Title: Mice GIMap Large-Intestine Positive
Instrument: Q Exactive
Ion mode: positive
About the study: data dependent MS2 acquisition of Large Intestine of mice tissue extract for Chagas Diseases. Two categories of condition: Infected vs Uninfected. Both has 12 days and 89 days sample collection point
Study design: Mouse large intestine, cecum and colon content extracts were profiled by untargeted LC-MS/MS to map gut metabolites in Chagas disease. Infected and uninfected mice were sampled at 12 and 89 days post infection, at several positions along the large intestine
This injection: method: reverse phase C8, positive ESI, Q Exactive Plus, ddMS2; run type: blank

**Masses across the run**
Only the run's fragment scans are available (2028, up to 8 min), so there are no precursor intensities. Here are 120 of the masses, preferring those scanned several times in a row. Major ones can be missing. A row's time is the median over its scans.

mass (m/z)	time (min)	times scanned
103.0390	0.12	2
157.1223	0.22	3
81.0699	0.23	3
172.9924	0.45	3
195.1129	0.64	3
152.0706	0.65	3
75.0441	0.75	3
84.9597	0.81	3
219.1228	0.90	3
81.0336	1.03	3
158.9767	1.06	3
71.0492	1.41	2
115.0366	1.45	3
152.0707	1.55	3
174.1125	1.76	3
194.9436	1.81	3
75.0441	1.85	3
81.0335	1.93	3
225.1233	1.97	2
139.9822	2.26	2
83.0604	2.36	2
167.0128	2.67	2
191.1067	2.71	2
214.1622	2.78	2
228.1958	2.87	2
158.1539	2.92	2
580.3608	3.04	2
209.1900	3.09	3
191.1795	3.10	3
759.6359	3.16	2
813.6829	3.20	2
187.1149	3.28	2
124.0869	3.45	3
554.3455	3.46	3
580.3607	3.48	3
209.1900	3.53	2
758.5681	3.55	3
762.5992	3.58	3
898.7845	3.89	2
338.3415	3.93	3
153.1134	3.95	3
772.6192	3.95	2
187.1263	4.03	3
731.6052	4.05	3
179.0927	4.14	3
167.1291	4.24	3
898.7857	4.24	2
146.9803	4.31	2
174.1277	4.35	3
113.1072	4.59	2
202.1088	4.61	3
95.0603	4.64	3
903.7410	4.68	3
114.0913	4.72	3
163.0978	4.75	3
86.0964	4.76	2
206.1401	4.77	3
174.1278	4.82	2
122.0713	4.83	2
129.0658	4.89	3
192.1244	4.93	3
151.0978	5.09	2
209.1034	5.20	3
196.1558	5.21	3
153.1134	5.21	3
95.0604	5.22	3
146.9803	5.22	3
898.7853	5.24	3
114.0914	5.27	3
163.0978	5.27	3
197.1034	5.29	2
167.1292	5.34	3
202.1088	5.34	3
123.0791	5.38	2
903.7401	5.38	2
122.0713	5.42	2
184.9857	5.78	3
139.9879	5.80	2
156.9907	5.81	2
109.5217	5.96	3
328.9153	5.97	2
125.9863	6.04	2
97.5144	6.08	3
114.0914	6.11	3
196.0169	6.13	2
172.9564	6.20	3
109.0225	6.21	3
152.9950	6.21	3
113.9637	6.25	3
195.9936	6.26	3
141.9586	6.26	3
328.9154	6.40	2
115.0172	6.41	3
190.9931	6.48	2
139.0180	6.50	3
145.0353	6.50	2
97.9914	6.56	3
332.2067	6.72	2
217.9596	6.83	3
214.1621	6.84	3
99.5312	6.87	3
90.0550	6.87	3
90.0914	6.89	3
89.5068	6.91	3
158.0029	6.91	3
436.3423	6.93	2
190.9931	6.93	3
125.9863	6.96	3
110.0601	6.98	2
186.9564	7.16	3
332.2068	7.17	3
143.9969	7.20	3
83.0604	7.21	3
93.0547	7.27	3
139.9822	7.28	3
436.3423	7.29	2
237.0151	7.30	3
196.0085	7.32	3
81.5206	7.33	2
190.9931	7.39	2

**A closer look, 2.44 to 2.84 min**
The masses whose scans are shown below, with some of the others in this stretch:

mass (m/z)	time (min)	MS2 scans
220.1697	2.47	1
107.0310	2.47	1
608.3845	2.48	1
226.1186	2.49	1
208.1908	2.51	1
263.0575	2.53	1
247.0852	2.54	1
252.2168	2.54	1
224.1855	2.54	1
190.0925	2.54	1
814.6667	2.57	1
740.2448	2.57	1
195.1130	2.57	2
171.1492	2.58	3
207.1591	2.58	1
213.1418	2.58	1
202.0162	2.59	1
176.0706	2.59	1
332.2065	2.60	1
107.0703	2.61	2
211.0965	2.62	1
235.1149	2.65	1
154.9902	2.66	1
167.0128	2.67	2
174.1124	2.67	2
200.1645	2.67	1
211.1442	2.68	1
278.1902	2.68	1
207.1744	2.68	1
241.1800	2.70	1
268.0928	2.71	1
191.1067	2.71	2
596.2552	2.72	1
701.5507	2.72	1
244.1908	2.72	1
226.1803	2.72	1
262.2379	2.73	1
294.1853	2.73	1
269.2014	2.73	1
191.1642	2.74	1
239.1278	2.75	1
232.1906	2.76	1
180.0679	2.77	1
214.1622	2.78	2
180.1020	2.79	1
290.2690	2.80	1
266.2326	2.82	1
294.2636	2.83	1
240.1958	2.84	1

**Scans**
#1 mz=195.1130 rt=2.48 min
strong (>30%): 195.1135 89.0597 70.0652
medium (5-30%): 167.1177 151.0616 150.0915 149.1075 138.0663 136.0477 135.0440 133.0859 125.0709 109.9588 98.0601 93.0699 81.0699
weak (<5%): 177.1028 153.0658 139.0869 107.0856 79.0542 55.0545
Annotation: Likely formula C10H14N2O2 ([M+H]+, ion C10H15N2O2+).
Structure candidates for C10H14N2O2 [M+H]+, most likely first: O=C1C2CCCN2C(=O)C2CCCN12 44% | C=CCC1NC(=O)C2CCCN2C1=O 8% | 3,6-di(propylidene)piperazine-2,5-dione, CCC=c1[nH]c(=O)c(=CCC)[nH]c1=O 5% | something else 43%
Annotated peaks: 55.0545 C4H7+ | 70.0652 C4H8N+ | 79.0542 C6H7+ | 81.0699 C6H9+ | 93.0699 C7H9+ | 98.0601 C5H8NO+ (loss of C5H7NO) | 107.0856 C8H11+ (loss of C2H4N2O2) | 125.0709 C6H9N2O+ (loss of C4H6O) | 135.0440 C8H7O2+ (loss of C2H8N2) | 139.0869 C7H11N2O+ (loss of C3H4O) | 149.1075 C9H13N2+ (loss of CH2O2) | 150.0915 C9H12NO+ (loss of CH3NO) | 153.0658 C7H9N2O2+ (loss of C3H6) | 167.1177 C9H15N2O+ (loss of CO) | 177.1028 C10H13N2O+ (loss of H2O) | 195.1135 C10H15N2O2+ (precursor)

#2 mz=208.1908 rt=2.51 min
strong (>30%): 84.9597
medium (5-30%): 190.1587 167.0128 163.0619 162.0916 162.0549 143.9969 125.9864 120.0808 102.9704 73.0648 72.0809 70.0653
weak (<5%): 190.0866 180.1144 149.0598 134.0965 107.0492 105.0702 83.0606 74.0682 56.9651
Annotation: Ion formula probably C10H26NO3+. This spectrum alone may not be enough to confirm it. Some main peaks are unassigned, so the spectrum may be mixed.

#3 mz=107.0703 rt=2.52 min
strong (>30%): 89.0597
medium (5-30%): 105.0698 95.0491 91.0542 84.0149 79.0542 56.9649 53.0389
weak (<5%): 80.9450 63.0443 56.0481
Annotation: Likely formula C4H10O3 ([M+H]+, ion C4H11O3+). This scan alone may not settle the call.
Structure candidates for C4H10O3 [M+H]+, most likely first: 1,2,4-Butanetriol, OCCC(O)CO 44% | Diethylene glycol, OCCOCCO 15% | 1-Deoxy-threitol, CC(O)C(O)CO 10% | something else 31%
Annotated peaks: 53.0389 C4H5+ (loss of 3 H2O) | 63.0443 C2H7O2+ (loss of C2H4O) | 89.0597 C4H9O2+ (loss of H2O)

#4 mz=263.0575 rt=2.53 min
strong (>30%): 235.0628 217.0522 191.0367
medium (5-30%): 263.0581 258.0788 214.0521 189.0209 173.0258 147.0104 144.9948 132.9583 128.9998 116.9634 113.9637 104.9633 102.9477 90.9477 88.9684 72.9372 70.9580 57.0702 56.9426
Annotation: Probably not a sample metabolite as such: iron adduct ion, FeC9H19O5+.

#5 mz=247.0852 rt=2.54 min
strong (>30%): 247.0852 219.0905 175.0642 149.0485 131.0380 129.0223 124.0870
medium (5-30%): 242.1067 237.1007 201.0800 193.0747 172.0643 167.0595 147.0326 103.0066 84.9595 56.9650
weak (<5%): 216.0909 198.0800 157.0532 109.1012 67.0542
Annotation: Probably not a sample metabolite as such: calcium adduct ion, CaC9H19O5+.

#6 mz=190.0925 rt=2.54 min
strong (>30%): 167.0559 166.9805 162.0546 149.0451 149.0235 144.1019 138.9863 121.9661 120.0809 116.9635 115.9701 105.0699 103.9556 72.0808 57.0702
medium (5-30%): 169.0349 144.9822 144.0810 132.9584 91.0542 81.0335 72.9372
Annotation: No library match. No confident formula.

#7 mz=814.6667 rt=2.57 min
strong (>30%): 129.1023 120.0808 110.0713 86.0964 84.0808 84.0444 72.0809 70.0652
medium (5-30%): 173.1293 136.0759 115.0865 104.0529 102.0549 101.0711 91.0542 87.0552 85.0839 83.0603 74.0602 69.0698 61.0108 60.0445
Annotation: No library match. No confident formula. Small ions: 136.0759 C8H10NO+, 129.1023 C6H13N2O+, 120.0808 C8H10N+, 115.0865 C5H11N2O+, 110.0713 C5H8N3+, 102.0549 C4H8NO2+, 101.0711 C4H9N2O+, 91.0542 C7H7+, 87.0552 C3H7N2O+, 86.0964 C5H12N+, 84.0808 C5H10N+, 84.0444 C4H6NO+, 83.0603 C4H7N2+, 74.0602 C3H8NO+, 72.0809 C4H10N+, 70.0652 C4H8N+, 69.0698 C5H9+, 60.0445 C2H6NO+.

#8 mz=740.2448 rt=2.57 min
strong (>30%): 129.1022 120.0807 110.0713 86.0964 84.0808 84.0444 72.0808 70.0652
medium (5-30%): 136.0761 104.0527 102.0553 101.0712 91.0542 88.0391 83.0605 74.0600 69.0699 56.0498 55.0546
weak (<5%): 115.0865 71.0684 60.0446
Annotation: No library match. Tentative formulas, best first: C39H38N3O12+ 0.16. Small ions: 136.0761 C8H10NO+, 129.1022 C6H13N2O+, 120.0807 C8H10N+, 110.0713 C5H8N3+, 102.0553 C4H8NO2+, 101.0712 C4H9N2O+, 91.0542 C7H7+, 88.0391 C3H6NO2+, 86.0964 C5H12N+, 84.0808 C5H10N+, 84.0444 C4H6NO+, 83.0605 C4H7N2+, 74.0600 C3H8NO+, 72.0808 C4H10N+, 70.0652 C4H8N+, 69.0699 C5H9+, 56.0498 C3H6N+, 55.0546 C4H7+.

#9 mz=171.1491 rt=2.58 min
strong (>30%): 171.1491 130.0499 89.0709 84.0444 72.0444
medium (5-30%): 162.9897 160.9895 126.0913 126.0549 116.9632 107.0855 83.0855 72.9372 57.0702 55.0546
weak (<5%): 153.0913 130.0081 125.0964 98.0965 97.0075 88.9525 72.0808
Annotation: Likely formula C9H18N2O ([M+H]+, ion C9H19N2O+).
Structure candidates for C9H18N2O [M+H]+, most likely first: 3-Cyclohexyl-1,1-dimethylurea, CN(C)C(=O)NC1CCCCC1 45% | something else 55%
Annotated peaks: 55.0546 C4H7+ | 57.0702 C4H9+ | 72.0444 C3H6NO+ (loss of C6H13N) | 72.0808 C4H10N+ (loss of C5H9NO) | 83.0855 C6H11+ (loss of C3H8N2O) | 84.0444 C4H6NO+ (loss of C5H13N) | 89.0709 C3H9N2O+ (loss of C6H10) | 98.0965 C6H12N+ (loss of C3H7NO) | 107.0855 C8H11+ | 125.0964 C8H13O+ (loss of CH6N2) | 126.0913 C7H12NO+ (loss of C2H7N) | 171.1491 C9H19N2O+ (precursor)

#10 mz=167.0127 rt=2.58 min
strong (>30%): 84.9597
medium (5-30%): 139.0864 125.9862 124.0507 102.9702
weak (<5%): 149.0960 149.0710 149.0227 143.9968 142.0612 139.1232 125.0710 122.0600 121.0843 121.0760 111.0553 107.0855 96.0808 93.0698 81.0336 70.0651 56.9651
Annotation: Likely inorganic or metal-containing ion. This scan alone may not settle the call.

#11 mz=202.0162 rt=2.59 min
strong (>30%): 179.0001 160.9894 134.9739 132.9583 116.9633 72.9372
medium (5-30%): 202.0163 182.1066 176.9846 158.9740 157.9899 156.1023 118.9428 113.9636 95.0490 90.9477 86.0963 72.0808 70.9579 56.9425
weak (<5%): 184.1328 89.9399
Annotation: Likely inorganic or metal-containing ion.

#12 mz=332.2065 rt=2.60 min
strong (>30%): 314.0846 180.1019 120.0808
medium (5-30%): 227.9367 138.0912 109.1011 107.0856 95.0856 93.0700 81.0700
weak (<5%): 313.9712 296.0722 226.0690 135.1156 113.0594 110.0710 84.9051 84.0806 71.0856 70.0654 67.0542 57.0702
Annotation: Ion formula probably C16H30NO6+. This scan alone may not settle the call.
Annotated peaks: 57.0702 C4H9+ | 81.0700 C6H9+ | 93.0700 C7H9+ | 95.0856 C7H11+ | 107.0856 C8H11+ | 109.1011 C8H13+ | 113.0594 C6H9O2+ | 120.0808 C8H10N+ | 138.0912 C8H12NO+ | 180.1019 C10H14NO2+

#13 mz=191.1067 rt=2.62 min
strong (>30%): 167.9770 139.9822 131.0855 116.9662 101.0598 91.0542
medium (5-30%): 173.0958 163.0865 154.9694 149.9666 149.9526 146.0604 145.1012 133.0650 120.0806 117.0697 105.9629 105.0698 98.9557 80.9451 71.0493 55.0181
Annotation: Ion formula C12H15O2+; adduct and structure open. This scan alone may not settle the call.

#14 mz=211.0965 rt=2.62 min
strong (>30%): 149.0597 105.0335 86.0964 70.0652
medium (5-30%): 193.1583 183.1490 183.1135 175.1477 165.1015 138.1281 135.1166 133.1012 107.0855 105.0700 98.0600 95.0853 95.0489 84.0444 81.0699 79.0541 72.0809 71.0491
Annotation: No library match. No confident formula. Small ions: 135.1166 C10H15+, 133.1012 C10H13+, 107.0855 C8H11+, 105.0700 C8H9+, 95.0853 C7H11+, 95.0489 C6H7O+, 81.0699 C6H9+, 79.0541 C6H7+, 72.0809 C4H10N+, 71.0491 C4H7O+, 70.0652 C4H8N+.

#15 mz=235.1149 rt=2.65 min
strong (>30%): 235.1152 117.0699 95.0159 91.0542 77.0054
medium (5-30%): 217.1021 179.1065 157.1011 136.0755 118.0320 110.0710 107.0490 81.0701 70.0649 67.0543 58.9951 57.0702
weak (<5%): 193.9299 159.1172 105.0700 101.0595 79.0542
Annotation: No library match. No confident formula. Small ions: 157.1011 C12H13+, 136.0755 C8H10NO+, 117.0699 C9H9+, 110.0710 C5H8N3+, 107.0490 C7H7O+, 91.0542 C7H7+, 81.0701 C6H9+, 70.0649 C4H8N+, 67.0543 C5H7+, 57.0702 C4H9+.

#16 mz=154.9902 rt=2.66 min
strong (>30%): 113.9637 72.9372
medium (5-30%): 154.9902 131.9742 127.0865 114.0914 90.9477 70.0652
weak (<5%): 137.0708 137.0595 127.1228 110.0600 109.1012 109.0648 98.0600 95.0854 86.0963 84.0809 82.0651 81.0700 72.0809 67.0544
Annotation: Likely inorganic or metal-containing ion.

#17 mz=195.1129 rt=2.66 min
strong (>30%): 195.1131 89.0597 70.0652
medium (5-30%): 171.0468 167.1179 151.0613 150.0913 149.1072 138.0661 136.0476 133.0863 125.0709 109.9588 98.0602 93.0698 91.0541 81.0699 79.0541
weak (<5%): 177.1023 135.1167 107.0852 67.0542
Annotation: Tentatively O=C1C2CCCN2C(=O)C2CCCN12 or a related isomer (C10H14N2O2, [M+H]+).
Annotated peaks: 67.0542 C5H7+ | 70.0652 C4H8N+ | 79.0541 C6H7+ | 81.0699 C6H9+ | 91.0541 C7H7+ | 93.0698 C7H9+ | 98.0602 C5H8NO+ (loss of C5H7NO) | 107.0852 C8H11+ (loss of C2H4N2O2) | 125.0709 C6H9N2O+ (loss of C4H6O) | 149.1072 C9H13N2+ (loss of CH2O2) | 150.0913 C9H12NO+ (loss of CH3NO) | 167.1179 C9H15N2O+ (loss of CO) | 177.1023 C10H13N2O+ (loss of H2O) | 195.1131 C10H15N2O2+ (precursor)

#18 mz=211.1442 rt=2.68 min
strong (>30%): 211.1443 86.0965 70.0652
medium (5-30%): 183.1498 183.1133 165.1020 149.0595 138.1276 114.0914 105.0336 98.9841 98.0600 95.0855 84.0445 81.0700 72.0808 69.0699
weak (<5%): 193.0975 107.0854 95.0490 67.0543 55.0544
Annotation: Likely Cyclo(proline-leucine), CC(C)CC1NC(=O)C2CCCN2C1=O or a close isomer (C11H18N2O2, [M+H]+). Class: Carboxylic acids and derivatives.
Structure candidates for C11H18N2O2 [M+H]+, most likely first: Cyclo(proline-leucine), CC(C)CC1NC(=O)C2CCCN2C1=O 46% | CC(C)C1CC(=O)N2CCCC2C(=O)N1 3% | something else 51%
Annotated peaks: 55.0544 C4H7+ | 67.0543 C5H7+ | 69.0699 C5H9+ | 70.0652 C4H8N+ | 72.0808 C4H10N+ | 81.0700 C6H9+ | 84.0445 C4H6NO+ | 86.0965 C5H12N+ | 95.0490 C6H7O+ | 95.0855 C7H11+ | 98.0600 C5H8NO+ | 105.0336 C7H5O+ | 107.0854 C8H11+ | 114.0914 C6H12NO+ (loss of C5H7NO) | 138.1276 C9H16N+ (loss of C2H3NO2) | 165.1020 C9H13N2O+ (loss of C2H6O) | 183.1133 C9H15N2O2+ (loss of C2H4) | 183.1498 C10H19N2O+ (loss of CO) | 211.1443 C11H19N2O2+ (precursor)

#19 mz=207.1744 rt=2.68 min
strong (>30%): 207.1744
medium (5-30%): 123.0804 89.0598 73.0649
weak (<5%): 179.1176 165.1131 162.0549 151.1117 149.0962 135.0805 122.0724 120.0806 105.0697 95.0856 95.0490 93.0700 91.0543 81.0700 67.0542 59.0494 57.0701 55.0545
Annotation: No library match. No confident formula. Mass differences fit C4H8 to 151.1117. Small ions: 151.1117 C10H15O+, 149.0962 C10H13O+, 135.0805 C9H11O+, 123.0804 C8H11O+, 105.0697 C8H9+, 95.0856 C7H11+, 95.0490 C6H7O+, 93.0700 C7H9+, 91.0543 C7H7+, 81.0700 C6H9+, 73.0649 C4H9O+, 67.0542 C5H7+, 59.0494 C3H7O+, 57.0701 C4H9+, 55.0545 C4H7+.

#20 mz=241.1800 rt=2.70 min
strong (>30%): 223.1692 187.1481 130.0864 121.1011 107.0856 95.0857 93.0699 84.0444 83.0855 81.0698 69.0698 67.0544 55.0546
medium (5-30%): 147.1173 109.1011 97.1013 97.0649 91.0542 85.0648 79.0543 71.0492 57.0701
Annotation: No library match. No confident formula. Mass differences fit H2O to 223.1692, 3 H2O to 187.1481. Small ions: 121.1011 C9H13+, 109.1011 C8H13+, 107.0856 C8H11+, 97.1013 C7H13+, 97.0649 C6H9O+, 95.0857 C7H11+, 93.0699 C7H9+, 85.0648 C5H9O+, 83.0855 C6H11+, 81.0698 C6H9+, 79.0543 C6H7+, 71.0492 C4H7O+, 69.0698 C5H9+, 67.0544 C5H7+, 57.0701 C4H9+, 55.0546 C4H7+.

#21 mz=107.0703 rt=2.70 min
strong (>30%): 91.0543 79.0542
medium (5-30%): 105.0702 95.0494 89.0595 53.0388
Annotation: Ion formula C4H11O3+; adduct and structure open. This scan alone may not settle the call.

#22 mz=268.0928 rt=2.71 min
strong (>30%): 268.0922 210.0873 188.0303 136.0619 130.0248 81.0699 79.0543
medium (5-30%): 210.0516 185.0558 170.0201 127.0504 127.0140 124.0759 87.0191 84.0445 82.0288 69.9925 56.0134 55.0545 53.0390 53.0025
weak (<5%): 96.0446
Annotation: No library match. No confident formula. Small ions: 136.0619 C5H6N5+, 127.0504 C5H7N2O2+, 124.0759 C7H10NO+, 84.0445 C4H6NO+, 82.0288 C4H4NO+, 81.0699 C6H9+, 79.0543 C6H7+, 56.0134 C2H2NO+, 55.0545 C4H7+, 53.0390 C4H5+.

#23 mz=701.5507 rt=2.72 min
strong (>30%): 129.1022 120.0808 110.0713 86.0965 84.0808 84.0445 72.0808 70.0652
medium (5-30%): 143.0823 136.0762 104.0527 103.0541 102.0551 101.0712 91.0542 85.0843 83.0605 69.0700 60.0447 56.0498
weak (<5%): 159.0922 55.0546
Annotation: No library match. No confident formula. Small ions: 136.0762 C8H10NO+, 129.1022 C6H13N2O+, 120.0808 C8H10N+, 110.0713 C5H8N3+, 103.0541 C8H7+, 102.0551 C4H8NO2+, 101.0712 C4H9N2O+, 91.0542 C7H7+, 86.0965 C5H12N+, 84.0808 C5H10N+, 84.0445 C4H6NO+, 83.0605 C4H7N2+, 72.0808 C4H10N+, 70.0652 C4H8N+, 69.0700 C5H9+, 60.0447 C2H6NO+, 56.0498 C3H6N+.

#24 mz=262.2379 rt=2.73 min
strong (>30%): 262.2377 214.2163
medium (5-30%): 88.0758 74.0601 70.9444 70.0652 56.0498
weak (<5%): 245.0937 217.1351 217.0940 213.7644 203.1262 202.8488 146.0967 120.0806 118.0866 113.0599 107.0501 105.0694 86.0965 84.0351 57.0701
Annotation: Ion formula probably C14H32NO3+.
Annotated peaks: 56.0498 C3H6N+ | 57.0701 C4H9+ | 70.0652 C4H8N+ | 74.0601 C3H8NO+ | 86.0965 C5H12N+ | 88.0758 C4H10NO+ | 105.0694 C8H9+ | 113.0599 C6H9O2+ | 118.0866 C5H12NO2+ | 214.2163 C13H28NO+ (loss of CH4O2) | 262.2377 C14H32NO3+ (precursor)

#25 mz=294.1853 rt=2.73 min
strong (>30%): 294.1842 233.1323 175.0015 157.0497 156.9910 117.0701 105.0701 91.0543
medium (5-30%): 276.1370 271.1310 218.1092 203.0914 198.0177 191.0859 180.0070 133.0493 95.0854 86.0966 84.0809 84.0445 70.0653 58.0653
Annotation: Ion formula C20H24NO+; adduct and structure open.
Annotated peaks: 58.0653 C3H8N+ | 70.0653 C4H8N+ | 84.0445 C4H6NO+ | 84.0809 C5H10N+ | 86.0966 C5H12N+ | 91.0543 C7H7+ | 95.0854 C7H11+ | 105.0701 C8H9+ | 117.0701 C9H9+ | 191.0859 C15H11+ | 233.1323 C18H17+ (loss of C2H7NO) | 294.1842 C20H24NO+ (precursor)

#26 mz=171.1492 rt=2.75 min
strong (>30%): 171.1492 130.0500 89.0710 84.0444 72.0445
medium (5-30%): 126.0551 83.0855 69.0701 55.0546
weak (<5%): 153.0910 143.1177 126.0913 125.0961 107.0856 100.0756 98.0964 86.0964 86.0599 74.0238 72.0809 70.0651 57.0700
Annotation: Likely formula C9H18N2O ([M+H]+, ion C9H19N2O+).
Structure candidates for C9H18N2O [M+H]+, most likely first: 3-Cyclohexyl-1,1-dimethylurea, CN(C)C(=O)NC1CCCCC1 41% | something else 59%
Annotated peaks: 55.0546 C4H7+ | 69.0701 C5H9+ | 72.0445 C3H6NO+ (loss of C6H13N) | 72.0809 C4H10N+ (loss of C5H9NO) | 83.0855 C6H11+ (loss of C3H8N2O) | 84.0444 C4H6NO+ (loss of C5H13N) | 86.0964 C5H12N+ (loss of C4H7NO) | 89.0710 C3H9N2O+ (loss of C6H10) | 126.0913 C7H12NO+ (loss of C2H7N) | 171.1492 C9H19N2O+ (precursor)

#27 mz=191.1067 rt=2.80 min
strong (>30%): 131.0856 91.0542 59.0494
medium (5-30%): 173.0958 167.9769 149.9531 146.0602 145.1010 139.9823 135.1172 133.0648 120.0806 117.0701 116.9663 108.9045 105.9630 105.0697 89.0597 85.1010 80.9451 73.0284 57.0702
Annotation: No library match. Tentative formulas, best first: C12H15O2+ 0.88. Under C12H15O2+: fragment formulas: 173.0958 C12H13O+, 145.1010 C11H13+, 135.1172 C10H15+, 133.0648 C9H9O+, 131.0856 C10H11+, 117.0701 C9H9+, 105.0697 C8H9+, 91.0542 C7H7+, 73.0284 C3H5O2+, 59.0494 C3H7O+, 57.0702 C4H9+. Mass differences fit H2O to 173.0958, CH2O2 to 145.1010, C2H4O2 to 131.0856.

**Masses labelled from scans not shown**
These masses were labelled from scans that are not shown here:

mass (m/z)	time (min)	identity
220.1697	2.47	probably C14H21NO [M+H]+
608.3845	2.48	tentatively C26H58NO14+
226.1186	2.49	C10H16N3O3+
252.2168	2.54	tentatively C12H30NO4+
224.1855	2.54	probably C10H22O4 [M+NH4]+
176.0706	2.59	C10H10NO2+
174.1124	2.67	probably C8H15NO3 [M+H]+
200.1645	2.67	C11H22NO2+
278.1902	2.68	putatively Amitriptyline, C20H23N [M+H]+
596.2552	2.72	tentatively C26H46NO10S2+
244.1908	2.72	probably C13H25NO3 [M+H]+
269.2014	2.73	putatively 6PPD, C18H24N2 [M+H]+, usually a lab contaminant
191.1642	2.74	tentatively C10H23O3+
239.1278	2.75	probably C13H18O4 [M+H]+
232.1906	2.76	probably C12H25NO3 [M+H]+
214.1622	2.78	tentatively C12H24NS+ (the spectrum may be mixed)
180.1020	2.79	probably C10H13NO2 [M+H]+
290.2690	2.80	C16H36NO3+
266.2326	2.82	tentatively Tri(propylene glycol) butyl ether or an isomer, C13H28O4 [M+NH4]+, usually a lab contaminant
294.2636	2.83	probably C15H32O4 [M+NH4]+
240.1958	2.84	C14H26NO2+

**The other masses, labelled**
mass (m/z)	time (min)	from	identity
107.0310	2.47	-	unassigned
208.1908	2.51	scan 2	tentatively C10H26NO3+ (the spectrum may be mixed)
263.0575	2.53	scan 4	probably an iron adduct ion
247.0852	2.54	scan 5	probably a calcium adduct ion
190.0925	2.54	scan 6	unassigned
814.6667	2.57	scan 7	unassigned
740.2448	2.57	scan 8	unassigned
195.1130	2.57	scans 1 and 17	tentatively O=C1C2CCCN2C(=O)C2CCCN12 or an isomer, C10H14N2O2 [M+H]+
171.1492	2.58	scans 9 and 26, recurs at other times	probably C9H18N2O [M+H]+ (perhaps background, or a peak's tail)
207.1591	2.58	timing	probably [M+H]+ of the molecule that gives 224.1855 (C10H22O4)
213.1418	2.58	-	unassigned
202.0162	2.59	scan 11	probably an inorganic or metal-containing ion
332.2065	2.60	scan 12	tentatively C16H30NO6+
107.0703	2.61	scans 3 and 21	probably C4H10O3 [M+H]+
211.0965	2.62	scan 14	unassigned
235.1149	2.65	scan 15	unassigned
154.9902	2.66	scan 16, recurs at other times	probably an inorganic or metal-containing ion (perhaps background, or a peak's tail)
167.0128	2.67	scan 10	probably an inorganic or metal-containing ion
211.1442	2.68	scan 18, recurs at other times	likely Cyclo(proline-leucine) or an isomer, C11H18N2O2 [M+H]+ (perhaps background, or a peak's tail)
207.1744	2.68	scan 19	unassigned
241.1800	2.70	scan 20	unassigned
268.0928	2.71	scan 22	unassigned
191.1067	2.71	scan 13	probably C12H15O2+
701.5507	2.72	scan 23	unassigned
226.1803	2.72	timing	probably [M+H-H2O]+ of the molecule that gives 244.1908 (C13H25NO3)
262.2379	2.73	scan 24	tentatively C14H32NO3+
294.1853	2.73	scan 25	C20H24NO+
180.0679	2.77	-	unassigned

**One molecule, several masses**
- At 2.54 min, 2 masses probably come from one molecule, C10H22O4: 224.1855 [M+NH4]+ and 207.1591 [M+H]+.
- At 2.72 min, 2 masses probably come from one molecule, C13H25NO3: 244.1908 [M+H]+ and 226.1803 [M+H-H2O]+.